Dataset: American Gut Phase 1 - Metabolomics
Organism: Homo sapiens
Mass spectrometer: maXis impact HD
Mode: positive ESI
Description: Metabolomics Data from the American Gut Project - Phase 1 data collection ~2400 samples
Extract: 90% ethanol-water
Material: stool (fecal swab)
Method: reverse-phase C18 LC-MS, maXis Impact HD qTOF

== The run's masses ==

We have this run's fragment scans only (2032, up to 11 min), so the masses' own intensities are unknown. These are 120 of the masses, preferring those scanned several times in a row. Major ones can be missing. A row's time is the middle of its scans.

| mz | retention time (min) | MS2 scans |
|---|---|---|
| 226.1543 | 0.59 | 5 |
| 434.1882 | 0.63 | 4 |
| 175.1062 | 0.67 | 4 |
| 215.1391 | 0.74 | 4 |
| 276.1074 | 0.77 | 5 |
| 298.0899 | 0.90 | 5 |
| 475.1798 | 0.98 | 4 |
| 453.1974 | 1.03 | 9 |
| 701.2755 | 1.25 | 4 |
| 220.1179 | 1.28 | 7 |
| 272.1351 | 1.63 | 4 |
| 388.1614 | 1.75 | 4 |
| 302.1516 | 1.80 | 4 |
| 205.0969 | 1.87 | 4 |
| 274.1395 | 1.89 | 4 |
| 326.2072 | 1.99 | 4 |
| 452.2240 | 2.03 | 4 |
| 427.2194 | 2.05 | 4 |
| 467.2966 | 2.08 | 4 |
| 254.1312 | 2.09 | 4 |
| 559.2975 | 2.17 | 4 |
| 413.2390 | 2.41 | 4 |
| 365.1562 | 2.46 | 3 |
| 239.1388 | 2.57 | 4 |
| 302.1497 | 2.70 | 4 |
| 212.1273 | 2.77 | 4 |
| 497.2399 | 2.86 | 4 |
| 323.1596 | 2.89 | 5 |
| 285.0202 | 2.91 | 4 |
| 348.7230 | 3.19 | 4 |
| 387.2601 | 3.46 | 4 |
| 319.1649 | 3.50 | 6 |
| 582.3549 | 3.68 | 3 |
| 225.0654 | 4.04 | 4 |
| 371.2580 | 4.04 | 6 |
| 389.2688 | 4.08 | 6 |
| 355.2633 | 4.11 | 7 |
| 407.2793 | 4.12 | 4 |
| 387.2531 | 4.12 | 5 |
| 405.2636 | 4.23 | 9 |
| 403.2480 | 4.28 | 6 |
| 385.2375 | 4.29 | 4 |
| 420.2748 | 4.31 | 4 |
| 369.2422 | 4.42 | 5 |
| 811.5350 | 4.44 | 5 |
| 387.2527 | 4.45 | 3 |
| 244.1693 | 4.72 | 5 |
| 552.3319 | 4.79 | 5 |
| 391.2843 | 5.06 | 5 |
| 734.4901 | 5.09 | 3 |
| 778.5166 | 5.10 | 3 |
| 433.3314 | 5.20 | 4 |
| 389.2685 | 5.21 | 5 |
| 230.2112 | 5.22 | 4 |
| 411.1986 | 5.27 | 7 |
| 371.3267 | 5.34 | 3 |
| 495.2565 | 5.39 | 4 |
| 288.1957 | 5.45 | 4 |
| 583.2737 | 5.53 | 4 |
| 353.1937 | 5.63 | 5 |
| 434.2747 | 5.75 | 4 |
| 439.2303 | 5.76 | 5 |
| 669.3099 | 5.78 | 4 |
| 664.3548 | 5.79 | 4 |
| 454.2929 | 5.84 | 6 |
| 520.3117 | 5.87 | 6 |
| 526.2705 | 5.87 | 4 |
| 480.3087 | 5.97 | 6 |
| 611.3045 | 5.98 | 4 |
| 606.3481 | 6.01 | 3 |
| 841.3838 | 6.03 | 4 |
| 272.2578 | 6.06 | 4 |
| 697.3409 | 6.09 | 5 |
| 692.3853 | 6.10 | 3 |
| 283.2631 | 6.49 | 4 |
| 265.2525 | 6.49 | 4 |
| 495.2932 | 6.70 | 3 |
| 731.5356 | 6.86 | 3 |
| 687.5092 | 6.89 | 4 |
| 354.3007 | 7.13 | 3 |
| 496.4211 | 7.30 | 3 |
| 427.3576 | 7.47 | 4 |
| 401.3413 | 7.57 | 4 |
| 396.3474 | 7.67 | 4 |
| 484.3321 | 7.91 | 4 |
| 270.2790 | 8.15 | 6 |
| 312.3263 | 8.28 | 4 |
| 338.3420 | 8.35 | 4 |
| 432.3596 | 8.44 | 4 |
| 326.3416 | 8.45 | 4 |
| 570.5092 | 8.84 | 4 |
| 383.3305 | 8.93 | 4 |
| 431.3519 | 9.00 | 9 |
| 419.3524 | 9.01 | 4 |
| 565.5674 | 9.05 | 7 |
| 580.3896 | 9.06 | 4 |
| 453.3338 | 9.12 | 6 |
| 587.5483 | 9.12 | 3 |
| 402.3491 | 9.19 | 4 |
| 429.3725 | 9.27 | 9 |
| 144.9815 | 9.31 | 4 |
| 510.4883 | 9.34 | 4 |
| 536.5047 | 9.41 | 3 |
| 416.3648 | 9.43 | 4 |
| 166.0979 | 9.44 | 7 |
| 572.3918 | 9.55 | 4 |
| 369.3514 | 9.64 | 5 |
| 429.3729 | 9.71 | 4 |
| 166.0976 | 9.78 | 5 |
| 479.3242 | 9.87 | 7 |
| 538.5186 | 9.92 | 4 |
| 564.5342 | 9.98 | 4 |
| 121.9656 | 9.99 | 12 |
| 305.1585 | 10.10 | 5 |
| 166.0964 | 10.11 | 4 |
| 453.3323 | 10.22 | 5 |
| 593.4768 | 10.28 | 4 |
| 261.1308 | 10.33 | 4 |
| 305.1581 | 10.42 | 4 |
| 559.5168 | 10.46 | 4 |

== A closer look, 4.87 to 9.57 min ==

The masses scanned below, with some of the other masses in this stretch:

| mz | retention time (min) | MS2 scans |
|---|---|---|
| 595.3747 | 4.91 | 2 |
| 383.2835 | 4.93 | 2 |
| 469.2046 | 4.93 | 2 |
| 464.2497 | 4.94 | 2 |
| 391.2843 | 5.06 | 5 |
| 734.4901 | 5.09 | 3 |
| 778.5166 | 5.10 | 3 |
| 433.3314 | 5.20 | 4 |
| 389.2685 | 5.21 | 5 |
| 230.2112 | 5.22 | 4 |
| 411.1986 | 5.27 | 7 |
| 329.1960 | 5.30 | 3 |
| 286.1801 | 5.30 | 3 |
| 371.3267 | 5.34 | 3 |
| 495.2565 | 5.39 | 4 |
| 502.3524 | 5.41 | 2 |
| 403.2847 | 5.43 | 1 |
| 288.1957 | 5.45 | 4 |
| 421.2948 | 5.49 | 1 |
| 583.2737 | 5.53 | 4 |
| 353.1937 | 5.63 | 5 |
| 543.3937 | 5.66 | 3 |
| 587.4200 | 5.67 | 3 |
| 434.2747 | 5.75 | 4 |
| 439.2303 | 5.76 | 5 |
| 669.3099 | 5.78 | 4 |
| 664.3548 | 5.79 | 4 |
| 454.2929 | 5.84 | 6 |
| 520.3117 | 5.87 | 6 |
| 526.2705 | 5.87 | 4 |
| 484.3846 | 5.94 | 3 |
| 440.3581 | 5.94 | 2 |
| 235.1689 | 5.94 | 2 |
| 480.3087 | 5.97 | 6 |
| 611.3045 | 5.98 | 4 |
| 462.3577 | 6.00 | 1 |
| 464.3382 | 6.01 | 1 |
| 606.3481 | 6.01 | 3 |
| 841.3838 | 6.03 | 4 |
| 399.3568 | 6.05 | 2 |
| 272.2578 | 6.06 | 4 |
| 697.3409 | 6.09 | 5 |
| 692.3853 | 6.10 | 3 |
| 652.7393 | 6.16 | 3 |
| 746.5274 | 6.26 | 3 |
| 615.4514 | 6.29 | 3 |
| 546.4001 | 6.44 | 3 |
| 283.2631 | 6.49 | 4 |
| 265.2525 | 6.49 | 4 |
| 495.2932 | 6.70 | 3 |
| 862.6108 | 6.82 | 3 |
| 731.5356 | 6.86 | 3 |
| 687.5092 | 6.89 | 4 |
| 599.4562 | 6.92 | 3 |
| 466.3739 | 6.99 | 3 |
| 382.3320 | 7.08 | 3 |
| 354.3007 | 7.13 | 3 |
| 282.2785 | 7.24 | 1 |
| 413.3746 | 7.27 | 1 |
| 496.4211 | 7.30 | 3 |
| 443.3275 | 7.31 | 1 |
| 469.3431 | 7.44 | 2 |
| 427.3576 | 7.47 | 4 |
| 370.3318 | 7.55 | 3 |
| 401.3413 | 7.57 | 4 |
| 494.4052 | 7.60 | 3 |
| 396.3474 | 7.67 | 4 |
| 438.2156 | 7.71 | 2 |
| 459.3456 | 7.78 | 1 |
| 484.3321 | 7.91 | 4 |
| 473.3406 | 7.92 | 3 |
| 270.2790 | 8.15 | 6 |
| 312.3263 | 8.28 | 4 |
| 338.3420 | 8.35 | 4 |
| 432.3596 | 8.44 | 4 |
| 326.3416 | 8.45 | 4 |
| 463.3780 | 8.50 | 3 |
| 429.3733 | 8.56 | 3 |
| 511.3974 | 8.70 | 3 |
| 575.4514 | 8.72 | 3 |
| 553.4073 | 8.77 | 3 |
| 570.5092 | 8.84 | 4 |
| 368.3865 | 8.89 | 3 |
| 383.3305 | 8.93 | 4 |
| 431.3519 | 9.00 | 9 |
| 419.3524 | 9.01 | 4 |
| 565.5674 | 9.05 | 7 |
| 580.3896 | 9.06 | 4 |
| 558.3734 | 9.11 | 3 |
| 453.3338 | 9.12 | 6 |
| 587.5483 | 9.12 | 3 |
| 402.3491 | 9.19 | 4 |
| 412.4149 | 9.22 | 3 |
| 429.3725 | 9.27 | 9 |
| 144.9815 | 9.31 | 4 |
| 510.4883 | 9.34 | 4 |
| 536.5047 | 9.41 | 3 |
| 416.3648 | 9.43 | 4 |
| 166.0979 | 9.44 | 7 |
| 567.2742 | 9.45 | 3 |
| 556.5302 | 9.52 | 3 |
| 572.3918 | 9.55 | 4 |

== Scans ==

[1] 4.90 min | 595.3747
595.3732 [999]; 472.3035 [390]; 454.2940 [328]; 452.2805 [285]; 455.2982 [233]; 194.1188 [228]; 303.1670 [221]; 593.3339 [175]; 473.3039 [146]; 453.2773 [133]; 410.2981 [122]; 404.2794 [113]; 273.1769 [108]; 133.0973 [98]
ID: The ion is C35H51N2O6+. A better scan would help confirm this.

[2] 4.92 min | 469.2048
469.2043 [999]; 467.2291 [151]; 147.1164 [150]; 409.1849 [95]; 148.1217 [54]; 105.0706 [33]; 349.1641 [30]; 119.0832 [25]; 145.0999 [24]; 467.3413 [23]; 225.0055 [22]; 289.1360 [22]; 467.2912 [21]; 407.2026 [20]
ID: Tentative composition C21H34NaO10+. A better scan would help confirm this. (p = 0.77).
Annotated peaks:
  469.2043 C21H34NaO10+ precursor
  409.1849 C21H29O8+
  407.2026 C20H32NaO7+ (CH2O3 lost)
  349.1641 C19H25O6+
  147.1164 C11H15+
  145.0999 C11H13+

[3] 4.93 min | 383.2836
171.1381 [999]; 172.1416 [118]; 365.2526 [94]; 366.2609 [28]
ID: Tentative composition C18H40NO7+. What was isolated is the M+1 isotope of that ion. (p = 0.70)

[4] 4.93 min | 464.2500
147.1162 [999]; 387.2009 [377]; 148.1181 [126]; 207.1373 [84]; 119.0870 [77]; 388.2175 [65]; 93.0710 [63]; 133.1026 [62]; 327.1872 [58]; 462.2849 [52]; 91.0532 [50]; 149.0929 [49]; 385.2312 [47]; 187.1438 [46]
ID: Likely formula C21H34O10 ([M+NH4]+, ion C21H38NO10+). A better scan would help confirm this. (p = 0.83).
Annotated peaks:
  388.2175 C15H34NO10+ (C6H4 lost)
  387.2009 C19H31O8+ (C2H7NO2 lost)
  207.1373 C13H19O2+
  147.1162 C11H15+
  91.0532 C7H7+

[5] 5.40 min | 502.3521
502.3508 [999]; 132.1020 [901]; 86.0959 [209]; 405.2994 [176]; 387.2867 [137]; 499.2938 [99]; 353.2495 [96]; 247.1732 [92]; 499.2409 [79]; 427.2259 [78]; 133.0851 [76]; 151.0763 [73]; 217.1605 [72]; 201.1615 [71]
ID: The ion is C30H48NO5+. (p = 0.92). Class: Steroids and steroid derivatives.
Annotated peaks:
  502.3508 C30H48NO5+ precursor
  405.2994 C25H41O4+ (C5H7NO lost)
  387.2867 C25H39O3+
  132.1020 C6H14NO2+
  86.0959 C5H12N+

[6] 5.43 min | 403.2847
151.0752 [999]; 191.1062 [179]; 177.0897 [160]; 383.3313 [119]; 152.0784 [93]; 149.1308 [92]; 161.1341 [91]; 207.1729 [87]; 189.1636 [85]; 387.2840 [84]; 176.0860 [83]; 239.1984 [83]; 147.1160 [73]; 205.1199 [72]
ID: The ion is C25H39O4+. (p = 0.94).
Annotated peaks:
  207.1729 C14H23O+
  191.1062 C12H15O2+
  189.1636 C14H21+
  177.0897 C11H13O2+
  151.0752 C9H11O2+
  147.1160 C11H15+

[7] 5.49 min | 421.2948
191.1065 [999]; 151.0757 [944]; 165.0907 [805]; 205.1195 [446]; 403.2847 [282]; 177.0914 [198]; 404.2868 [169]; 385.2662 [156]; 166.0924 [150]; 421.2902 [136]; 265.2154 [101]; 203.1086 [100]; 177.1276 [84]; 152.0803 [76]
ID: Tentative composition C25H41O5+. Another ion of the same compound would help confirm this. (p = 0.77).
Annotated peaks:
  421.2902 C25H41O5+ precursor
  403.2847 C25H39O4+ (H2O lost)
  265.2154 C17H29O2+
  191.1065 C12H15O2+
  177.1276 C12H17O+
  177.0914 C11H13O2+
  165.0907 C10H13O2+
  151.0757 C9H11O2+

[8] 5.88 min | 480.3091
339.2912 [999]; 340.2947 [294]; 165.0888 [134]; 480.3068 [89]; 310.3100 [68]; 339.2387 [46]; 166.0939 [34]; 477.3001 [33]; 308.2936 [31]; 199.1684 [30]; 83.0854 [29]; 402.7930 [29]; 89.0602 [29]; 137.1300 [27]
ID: The ion is C23H47NO7P+.

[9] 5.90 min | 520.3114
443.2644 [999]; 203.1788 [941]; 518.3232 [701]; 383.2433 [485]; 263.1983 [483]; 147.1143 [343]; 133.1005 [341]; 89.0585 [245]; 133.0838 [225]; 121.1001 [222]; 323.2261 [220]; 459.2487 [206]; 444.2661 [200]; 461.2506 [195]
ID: The ion is C25H46NO10+. A better scan would help confirm this. (p = 0.94).
Annotated peaks:
  443.2644 C23H39O8+ (C2H7NO2 lost)
  383.2433 C24H33NO3+•
  203.1788 C15H23+
  133.1005 C10H13+
  121.1001 C9H13+
  89.0585 C4H9O2+

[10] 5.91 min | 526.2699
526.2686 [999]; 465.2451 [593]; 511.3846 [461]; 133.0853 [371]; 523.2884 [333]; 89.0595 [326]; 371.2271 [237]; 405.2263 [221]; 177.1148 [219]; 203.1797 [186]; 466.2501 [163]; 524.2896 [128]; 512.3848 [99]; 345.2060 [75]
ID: Low-mass fragments fit 133.0853 C6H13O3+, 89.0595 C4H9O2+. Commonly read as 133.0853 (polyethylene glycol unit), 89.0595 (polyethylene glycol unit), though other structures fit.

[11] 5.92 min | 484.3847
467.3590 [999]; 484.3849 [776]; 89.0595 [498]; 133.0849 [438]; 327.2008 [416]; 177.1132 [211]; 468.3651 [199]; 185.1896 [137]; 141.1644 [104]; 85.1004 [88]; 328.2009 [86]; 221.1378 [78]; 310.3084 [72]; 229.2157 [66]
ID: The ion is C24H54NO8+.

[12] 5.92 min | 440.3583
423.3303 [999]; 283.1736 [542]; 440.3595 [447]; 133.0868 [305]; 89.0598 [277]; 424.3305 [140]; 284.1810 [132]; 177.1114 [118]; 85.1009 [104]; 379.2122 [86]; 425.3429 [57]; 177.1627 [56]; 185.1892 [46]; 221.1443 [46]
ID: Tentatively CCCCCCCCCCOCCOCCOCCOCCOCCOCCO or a related isomer (C22H46O7, [M+NH4]+). (p = 0.61). Class: Organooxygen compounds.
Annotated peaks:
  440.3595 C22H50NO7+ precursor
  423.3303 C22H47O7+ (NH3 lost)
  283.1736 C12H27O7+
  185.1892 C12H25O+
  177.1627 C13H21+
  177.1114 C8H17O4+
  89.0598 C4H9O2+
  85.1009 C6H13+

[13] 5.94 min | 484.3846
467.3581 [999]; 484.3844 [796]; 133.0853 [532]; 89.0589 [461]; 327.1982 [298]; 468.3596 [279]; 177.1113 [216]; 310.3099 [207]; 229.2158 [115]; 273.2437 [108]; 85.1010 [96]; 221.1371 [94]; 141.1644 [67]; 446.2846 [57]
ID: Tentatively CCCCCCCCCCOCCOCCOCCOCCOCCOCCOCCO or a related isomer (C24H50O8, [M+NH4]+). (p = 0.57). Class: Organooxygen compounds.
Annotated peaks:
  484.3844 C24H54NO8+ precursor
  467.3581 C24H51O8+ (NH3 lost)
  229.2158 C14H29O2+
  221.1371 C10H21O5+
  177.1113 C8H17O4+
  133.0853 C6H13O3+
  89.0589 C4H9O2+
  85.1010 C6H13+

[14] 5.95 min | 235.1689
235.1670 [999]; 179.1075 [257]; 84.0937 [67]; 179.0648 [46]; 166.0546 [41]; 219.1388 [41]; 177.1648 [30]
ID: The ion is C15H23O2+. A better scan would help confirm this.

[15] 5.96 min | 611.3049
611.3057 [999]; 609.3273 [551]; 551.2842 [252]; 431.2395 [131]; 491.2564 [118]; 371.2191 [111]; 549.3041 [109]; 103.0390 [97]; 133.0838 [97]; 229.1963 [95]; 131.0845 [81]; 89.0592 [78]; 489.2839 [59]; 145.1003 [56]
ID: Precursor loses C6H12O6 to 431.2395. Low-mass fragments fit 145.1003 C11H13+, 131.0845 C10H11+, 103.0390 C4H7O3+, 89.0592 C4H9O2+.

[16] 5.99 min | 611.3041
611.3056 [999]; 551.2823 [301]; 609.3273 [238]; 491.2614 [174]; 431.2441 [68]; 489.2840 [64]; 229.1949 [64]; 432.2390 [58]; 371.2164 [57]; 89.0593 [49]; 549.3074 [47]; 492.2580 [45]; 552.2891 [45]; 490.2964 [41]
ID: Precursor loses C2H4O2 to 551.2823. Low-mass fragments fit 89.0593 C4H9O2+. Commonly read as 89.0593 (polyethylene glycol unit), though other structures fit.

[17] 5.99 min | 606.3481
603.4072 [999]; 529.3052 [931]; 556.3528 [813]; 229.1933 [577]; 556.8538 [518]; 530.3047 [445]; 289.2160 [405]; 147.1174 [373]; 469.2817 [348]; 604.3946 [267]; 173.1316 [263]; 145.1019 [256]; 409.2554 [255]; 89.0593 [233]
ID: Tentative composition C29H52NO12+. A better scan would help confirm this.

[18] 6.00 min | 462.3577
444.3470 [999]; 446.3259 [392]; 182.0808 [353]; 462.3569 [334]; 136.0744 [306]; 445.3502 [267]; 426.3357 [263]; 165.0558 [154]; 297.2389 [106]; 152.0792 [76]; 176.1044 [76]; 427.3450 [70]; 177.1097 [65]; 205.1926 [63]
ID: The ion is C28H48NO4+. (p = 0.96).
Annotated peaks:
  462.3569 C28H48NO4+ precursor
  446.3259 C27H44NO4+ (CH4 lost)
  444.3470 C28H46NO3+ (H2O lost)
  426.3357 C28H44NO2+ (2 H2O lost)
  182.0808 C9H12NO3+
  165.0558 C12H7N+•
  136.0744 C8H10NO+

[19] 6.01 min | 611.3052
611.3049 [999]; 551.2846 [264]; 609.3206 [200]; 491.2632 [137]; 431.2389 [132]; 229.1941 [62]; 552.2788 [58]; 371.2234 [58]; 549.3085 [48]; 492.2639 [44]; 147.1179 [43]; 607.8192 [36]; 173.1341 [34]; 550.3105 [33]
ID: Tentative composition C29H48NaO12+. A better scan would help confirm this. (p = 0.85).
Annotated peaks:
  611.3049 C29H48NaO12+ precursor
  551.2846 C29H43O10+
  550.3105 C28H47NaO9+•
  491.2632 C27H39O8+
  431.2389 C23H36NaO6+
  229.1941 C17H25+

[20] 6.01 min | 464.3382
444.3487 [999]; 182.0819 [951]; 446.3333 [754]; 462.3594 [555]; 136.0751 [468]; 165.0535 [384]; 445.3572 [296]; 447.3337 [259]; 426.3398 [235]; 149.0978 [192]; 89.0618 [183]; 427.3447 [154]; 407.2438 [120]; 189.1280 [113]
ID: The ion is C27H46NO5+. A better scan would help confirm this.

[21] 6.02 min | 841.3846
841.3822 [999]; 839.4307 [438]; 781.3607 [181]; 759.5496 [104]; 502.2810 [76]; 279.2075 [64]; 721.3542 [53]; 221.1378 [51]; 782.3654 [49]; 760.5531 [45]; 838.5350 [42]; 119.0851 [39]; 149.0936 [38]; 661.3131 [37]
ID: Tentative composition C39H62NaO18+. Another ion of the same compound would help confirm this.

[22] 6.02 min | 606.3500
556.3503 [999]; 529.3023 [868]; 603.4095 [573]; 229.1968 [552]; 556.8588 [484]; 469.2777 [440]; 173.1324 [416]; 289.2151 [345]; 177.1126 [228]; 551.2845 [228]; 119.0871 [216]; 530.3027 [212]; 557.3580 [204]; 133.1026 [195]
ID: Tentative composition C29H52NO12+. A better scan would help confirm this.

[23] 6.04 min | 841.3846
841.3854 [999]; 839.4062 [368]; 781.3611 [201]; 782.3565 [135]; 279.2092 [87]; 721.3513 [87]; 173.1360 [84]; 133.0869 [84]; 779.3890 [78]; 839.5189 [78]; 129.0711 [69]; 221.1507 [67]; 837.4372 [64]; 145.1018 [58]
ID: Precursor loses C2H4O2 to 781.3611.

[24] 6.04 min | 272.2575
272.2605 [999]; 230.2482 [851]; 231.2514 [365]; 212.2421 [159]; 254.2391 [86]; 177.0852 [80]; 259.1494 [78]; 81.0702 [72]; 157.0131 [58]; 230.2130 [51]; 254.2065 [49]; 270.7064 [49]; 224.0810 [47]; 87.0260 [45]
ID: Unknown.

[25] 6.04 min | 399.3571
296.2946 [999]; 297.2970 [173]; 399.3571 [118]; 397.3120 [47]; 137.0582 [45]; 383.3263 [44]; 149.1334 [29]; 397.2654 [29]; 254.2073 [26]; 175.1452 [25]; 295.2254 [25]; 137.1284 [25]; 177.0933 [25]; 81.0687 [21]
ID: Likely pendecamaine, CCCCCCCCCCCCCCCC(=O)NCCC[N+](C)(C)CC(=O)[O-] or a close isomer (C23H46N2O3, [M+H]+). A better scan would help confirm this. (p = 0.71).
Annotated peaks:
  399.3571 C23H47N2O3+ precursor
  383.3263 C22H43N2O3+ (CH4 lost)
  296.2946 C19H38NO+

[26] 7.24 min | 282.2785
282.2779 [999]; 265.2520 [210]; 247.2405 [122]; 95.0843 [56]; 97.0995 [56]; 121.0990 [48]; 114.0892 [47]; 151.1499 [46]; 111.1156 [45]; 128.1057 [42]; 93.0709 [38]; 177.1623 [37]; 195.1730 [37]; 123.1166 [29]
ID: The ion is C18H36NO+. (p = 1.00).
Annotated peaks:
  282.2779 C18H36NO+ precursor
  265.2520 C18H33O+ (NH3 lost)
  247.2405 C18H31+ (H2O + NH3 lost)
  195.1730 C13H23O+ (C5H13N lost)
  128.1057 C7H14NO+
  123.1166 C9H15+
  111.1156 C8H15+
  95.0843 C7H11+

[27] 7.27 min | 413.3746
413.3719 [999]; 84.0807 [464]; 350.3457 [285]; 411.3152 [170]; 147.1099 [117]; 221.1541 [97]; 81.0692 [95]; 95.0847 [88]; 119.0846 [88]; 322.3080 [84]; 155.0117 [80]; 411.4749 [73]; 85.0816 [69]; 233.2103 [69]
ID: Tentative composition C24H49N2O3+.

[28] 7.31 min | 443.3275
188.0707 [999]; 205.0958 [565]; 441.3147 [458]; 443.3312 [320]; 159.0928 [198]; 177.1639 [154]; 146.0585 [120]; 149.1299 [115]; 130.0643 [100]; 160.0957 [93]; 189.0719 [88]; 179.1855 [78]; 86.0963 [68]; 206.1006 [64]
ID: Likely C16:0 N-Acyl Tryptophan, CCCCCCCCCCCCCCCC(=O)NC(Cc1c[nH]c2ccccc12)C(=O)O or a close isomer (C27H42N2O3, [M+H]+). (p = 0.74). Class: Carboxylic acids and derivatives.
Annotated peaks:
  205.0958 C11H13N2O2+
  188.0707 C11H10NO2+
  177.1639 C13H21+
  130.0643 C9H8N+
  86.0963 C5H12N+
Candidates for C27H42N2O3 [M+H]+, with the chance of each:
  C16:0 N-Acyl Tryptophan, CCCCCCCCCCCCCCCC(=O)NC(Cc1c[nH]c2ccccc12)C(=O)O 0.23
  not listed 0.77

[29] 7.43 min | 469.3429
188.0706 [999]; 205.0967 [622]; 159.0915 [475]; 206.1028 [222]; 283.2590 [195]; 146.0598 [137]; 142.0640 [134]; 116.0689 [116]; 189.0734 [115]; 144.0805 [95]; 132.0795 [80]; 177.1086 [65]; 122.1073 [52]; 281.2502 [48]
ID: Likely formula C29H44N2O3 ([M+H]+, ion C29H45N2O3+). (p = 0.92). Class: Carboxylic acids and derivatives.
Annotated peaks:
  205.0967 C11H13N2O2+
  188.0706 C11H10NO2+
  159.0915 C10H11N2+
  146.0598 C9H8NO+
  144.0805 C10H10N+
  142.0640 C10H8N+
  132.0795 C9H10N+

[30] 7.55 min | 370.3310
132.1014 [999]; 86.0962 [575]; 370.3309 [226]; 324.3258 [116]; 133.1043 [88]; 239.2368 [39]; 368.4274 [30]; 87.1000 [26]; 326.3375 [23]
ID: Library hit: Leu-C16:0; C22H43NO3; [M+H]+; CCCCCCCCCCCCCCCC(=O)NC(CC(C)C)C(=O)O. The spectrum does not place double bonds or branches.
Annotated peaks:
  370.3309 C22H44NO3+ precursor
  324.3258 C21H42NO+ (CH2O2 lost)
  239.2368 C16H31O+
  132.1014 C6H14NO2+
  86.0962 C5H12N+

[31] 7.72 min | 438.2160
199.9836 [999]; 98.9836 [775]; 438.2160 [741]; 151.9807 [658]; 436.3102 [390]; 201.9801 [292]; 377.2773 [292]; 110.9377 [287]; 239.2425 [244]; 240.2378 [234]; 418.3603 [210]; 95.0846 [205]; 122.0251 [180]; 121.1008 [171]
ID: Low-mass fragments fit 121.1008 C9H13+, 95.0846 C7H11+.

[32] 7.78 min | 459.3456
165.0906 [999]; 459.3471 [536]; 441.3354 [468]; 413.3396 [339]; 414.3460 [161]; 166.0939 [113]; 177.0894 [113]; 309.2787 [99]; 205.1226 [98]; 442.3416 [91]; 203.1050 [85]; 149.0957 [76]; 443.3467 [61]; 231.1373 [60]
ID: The ion is C29H47O4+. (p = 0.99). Class: Prenol lipids.
Annotated peaks:
  441.3354 C29H45O3+ (H2O lost)
  414.3460 C28H46O2+•
  413.3396 C28H45O2+ (CH2O2 lost)
  309.2787 C20H37O2+
  231.1373 C15H19O2+
  205.1226 C13H17O2+
  203.1050 C13H15O2+
  177.0894 C11H13O2+
  165.0906 C10H13O2+
  149.0957 C10H13O+

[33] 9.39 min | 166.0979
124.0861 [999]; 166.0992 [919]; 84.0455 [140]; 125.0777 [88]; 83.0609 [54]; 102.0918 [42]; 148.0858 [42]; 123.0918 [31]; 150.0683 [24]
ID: Precursor loses C2H2O to 124.0861. Candidate ion formulas, none certain: C8H12N3O+ 0.54. The first would be C8H11N3O as [M+H]+. Assuming C8H12N3O+: assigned ions: 148.0858 C8H10N3+, 124.0861 C6H10N3+, 83.0609 C4H7N2+.

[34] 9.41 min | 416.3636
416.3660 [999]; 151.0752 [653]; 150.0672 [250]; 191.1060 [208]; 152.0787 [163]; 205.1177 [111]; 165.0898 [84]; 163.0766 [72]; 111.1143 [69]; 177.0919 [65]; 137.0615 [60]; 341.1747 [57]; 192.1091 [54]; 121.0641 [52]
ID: Low-mass fragments fit 151.0752 C9H11O2+.

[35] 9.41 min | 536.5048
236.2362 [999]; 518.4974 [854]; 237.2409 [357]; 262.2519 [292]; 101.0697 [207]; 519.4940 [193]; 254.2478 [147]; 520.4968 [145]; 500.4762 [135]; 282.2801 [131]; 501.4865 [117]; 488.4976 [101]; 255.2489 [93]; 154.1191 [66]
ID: The ion is C34H66NO3+. A better scan would help confirm this.

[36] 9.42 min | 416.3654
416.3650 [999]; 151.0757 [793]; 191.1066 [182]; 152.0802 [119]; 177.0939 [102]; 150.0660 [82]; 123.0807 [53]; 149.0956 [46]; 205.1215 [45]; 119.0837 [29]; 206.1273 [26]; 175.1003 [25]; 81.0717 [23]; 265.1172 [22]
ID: Low-mass fragments fit 149.0956 C10H13O+, 123.0807 C8H11O+. Candidate ion formulas, none certain: C24H51NO2P+ 0.12.

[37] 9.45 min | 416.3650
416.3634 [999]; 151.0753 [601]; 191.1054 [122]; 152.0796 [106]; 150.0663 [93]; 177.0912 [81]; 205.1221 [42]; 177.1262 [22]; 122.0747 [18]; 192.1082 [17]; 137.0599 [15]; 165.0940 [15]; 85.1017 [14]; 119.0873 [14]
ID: Low-mass fragments fit 151.0753 C9H11O2+. Candidate ion formulas, none certain: C24H51NO2P+ 0.09.

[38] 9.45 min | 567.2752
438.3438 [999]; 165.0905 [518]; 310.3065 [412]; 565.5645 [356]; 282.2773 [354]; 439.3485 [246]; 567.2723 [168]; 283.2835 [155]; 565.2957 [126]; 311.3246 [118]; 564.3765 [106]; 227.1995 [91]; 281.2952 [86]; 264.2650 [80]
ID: Tentative composition C27H44NaO11+. This spectrum alone may not be enough to confirm it. Much of the strong signal is not assigned to this ion.

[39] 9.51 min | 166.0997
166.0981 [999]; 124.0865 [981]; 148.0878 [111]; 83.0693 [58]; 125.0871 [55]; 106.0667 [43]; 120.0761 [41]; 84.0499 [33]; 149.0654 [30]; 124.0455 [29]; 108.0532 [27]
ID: Precursor loses H2O to 148.0878.

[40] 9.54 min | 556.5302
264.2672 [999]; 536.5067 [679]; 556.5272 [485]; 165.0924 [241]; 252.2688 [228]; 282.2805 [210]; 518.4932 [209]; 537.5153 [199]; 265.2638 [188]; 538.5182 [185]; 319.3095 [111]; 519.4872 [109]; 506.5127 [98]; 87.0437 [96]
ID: Probably Cer 34:0;O3, C34H69NO4, as [M+H]+.

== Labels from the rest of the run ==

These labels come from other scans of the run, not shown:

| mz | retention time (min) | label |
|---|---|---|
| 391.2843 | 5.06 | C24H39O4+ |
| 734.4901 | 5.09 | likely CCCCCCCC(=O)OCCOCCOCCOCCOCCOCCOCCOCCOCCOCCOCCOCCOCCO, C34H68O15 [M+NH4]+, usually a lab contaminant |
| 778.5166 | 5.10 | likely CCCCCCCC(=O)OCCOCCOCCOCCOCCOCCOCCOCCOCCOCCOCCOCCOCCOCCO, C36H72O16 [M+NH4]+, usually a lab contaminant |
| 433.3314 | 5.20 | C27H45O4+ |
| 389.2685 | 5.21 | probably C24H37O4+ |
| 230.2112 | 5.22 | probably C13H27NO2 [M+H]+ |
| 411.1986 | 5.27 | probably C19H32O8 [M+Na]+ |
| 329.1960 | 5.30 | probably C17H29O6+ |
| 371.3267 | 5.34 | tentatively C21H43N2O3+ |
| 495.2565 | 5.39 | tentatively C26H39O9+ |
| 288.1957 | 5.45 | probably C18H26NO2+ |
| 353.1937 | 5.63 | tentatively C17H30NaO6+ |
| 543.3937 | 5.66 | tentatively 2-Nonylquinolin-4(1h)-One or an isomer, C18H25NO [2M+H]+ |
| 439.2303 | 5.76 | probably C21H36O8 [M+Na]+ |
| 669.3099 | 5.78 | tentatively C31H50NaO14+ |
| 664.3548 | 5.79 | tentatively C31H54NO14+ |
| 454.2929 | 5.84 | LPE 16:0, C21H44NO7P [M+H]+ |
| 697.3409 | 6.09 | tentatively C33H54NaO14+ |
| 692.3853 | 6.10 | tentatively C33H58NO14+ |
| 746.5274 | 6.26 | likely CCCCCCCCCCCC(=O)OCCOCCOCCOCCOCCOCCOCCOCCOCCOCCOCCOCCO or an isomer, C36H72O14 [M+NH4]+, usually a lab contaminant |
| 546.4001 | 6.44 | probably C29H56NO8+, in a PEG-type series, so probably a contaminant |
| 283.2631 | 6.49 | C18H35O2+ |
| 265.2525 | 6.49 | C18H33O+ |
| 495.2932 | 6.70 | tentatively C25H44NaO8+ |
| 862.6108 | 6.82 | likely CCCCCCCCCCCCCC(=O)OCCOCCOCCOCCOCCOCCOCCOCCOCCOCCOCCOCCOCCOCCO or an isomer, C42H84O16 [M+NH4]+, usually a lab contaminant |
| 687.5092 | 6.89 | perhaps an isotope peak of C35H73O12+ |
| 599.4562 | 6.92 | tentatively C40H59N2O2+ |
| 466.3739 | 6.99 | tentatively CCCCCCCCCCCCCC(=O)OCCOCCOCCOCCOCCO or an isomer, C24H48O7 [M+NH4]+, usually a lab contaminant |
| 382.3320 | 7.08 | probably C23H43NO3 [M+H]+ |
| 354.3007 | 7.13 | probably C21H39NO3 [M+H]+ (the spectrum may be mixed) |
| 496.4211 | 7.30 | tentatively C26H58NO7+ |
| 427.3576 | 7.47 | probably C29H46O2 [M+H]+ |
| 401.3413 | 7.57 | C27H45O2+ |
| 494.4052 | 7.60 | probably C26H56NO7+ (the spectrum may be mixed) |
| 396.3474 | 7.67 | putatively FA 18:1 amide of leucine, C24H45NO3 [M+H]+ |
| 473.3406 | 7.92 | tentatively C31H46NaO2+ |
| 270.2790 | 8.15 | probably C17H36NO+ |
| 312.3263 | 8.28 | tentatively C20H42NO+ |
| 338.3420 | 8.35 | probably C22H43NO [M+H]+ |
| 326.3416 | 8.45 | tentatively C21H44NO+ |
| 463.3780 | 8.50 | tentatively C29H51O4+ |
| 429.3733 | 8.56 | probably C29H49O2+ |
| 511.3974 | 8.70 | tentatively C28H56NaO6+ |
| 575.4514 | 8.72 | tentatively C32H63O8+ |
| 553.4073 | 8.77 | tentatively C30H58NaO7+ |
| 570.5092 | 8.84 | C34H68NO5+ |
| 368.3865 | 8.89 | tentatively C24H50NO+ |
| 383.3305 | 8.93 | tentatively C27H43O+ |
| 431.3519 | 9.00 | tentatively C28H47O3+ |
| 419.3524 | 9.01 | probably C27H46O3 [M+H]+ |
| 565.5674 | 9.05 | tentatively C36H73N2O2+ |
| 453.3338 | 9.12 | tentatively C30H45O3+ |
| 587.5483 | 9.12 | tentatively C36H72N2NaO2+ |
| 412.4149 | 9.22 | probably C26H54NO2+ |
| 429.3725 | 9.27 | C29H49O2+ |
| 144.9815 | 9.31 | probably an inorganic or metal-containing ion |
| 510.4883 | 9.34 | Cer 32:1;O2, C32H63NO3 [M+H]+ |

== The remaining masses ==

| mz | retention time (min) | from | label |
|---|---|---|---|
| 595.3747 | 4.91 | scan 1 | probably C35H51N2O6+ |
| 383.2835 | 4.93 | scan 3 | perhaps an isotope peak of C18H40NO7+ |
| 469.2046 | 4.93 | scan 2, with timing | probably [M+Na]+ of the molecule that gives 464.2497 (C21H34O10) |
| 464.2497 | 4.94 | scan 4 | probably C21H34O10 [M+NH4]+ |
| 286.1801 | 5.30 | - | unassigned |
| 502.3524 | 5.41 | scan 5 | C30H48NO5+ |
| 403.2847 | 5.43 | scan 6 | C25H39O4+ |
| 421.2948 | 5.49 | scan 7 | tentatively C25H41O5+ |
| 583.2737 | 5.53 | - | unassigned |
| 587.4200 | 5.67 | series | likely a PEG-type polymer or detergent, one of a series with steps of C2H4O |
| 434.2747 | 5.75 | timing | probably [M+NH4]+ of the molecule that gives 439.2303 (C21H36O8) |
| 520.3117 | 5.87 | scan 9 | probably C25H46NO10+ |
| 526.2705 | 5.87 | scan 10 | unassigned |
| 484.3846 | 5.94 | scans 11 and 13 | tentatively CCCCCCCCCCOCCOCCOCCOCCOCCOCCOCCO or an isomer, C24H50O8 [M+NH4]+, usually a lab contaminant |
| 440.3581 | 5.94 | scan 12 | tentatively CCCCCCCCCCOCCOCCOCCOCCOCCOCCO or an isomer, C22H46O7 [M+NH4]+, usually a lab contaminant |
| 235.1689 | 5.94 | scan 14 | probably C15H23O2+ |
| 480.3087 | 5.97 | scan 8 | probably C23H47NO7P+ |
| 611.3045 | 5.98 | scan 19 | tentatively C29H48NaO12+ |
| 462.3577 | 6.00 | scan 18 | C28H48NO4+ |
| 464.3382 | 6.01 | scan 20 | probably C27H46NO5+ |
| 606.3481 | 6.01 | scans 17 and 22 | tentatively C29H52NO12+ |
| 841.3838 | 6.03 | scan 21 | tentatively C39H62NaO18+ |
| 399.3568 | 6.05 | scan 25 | likely pendecamaine or an isomer, C23H46N2O3 [M+H]+, usually a lab contaminant |
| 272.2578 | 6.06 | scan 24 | unassigned |
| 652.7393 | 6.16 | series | likely a PEG-type polymer or detergent, one of a series with steps of C2H4O |
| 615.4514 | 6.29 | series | likely a PEG-type polymer or detergent, one of a series with steps of C2H4O |
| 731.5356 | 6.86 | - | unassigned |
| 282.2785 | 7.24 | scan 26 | C18H36NO+ |
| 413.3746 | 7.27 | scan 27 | tentatively C24H49N2O3+ |
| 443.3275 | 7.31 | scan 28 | likely C16:0 N-Acyl Tryptophan or an isomer, C27H42N2O3 [M+H]+ |
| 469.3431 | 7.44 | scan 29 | probably C29H44N2O3 [M+H]+ |
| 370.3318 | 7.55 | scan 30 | putatively Leu-C16:0 or an isomer, C22H43NO3 [M+H]+ |
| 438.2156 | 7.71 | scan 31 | unassigned |
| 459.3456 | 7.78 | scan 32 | C29H47O4+ |
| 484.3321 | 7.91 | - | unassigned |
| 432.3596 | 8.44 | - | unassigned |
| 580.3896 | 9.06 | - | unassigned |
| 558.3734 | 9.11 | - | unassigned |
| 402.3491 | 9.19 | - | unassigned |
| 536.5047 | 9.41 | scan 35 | probably C34H66NO3+ |
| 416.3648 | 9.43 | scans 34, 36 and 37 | unassigned |
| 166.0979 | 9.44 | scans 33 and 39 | unassigned |
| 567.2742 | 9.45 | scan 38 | tentatively C27H44NaO11+ (the spectrum may be mixed) |
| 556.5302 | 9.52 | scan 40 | likely Cer 34:0;O3, C34H69NO4 [M+H]+ |
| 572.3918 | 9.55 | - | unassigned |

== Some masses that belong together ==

- At 4.94 min, 2 masses probably come from one molecule, C21H34O10: 464.2497 [M+NH4]+ and 469.2046 [M+Na]+.
- At 5.76 min, 2 masses probably come from one molecule, C21H36O8: 439.2303 [M+Na]+ and 434.2747 [M+NH4]+.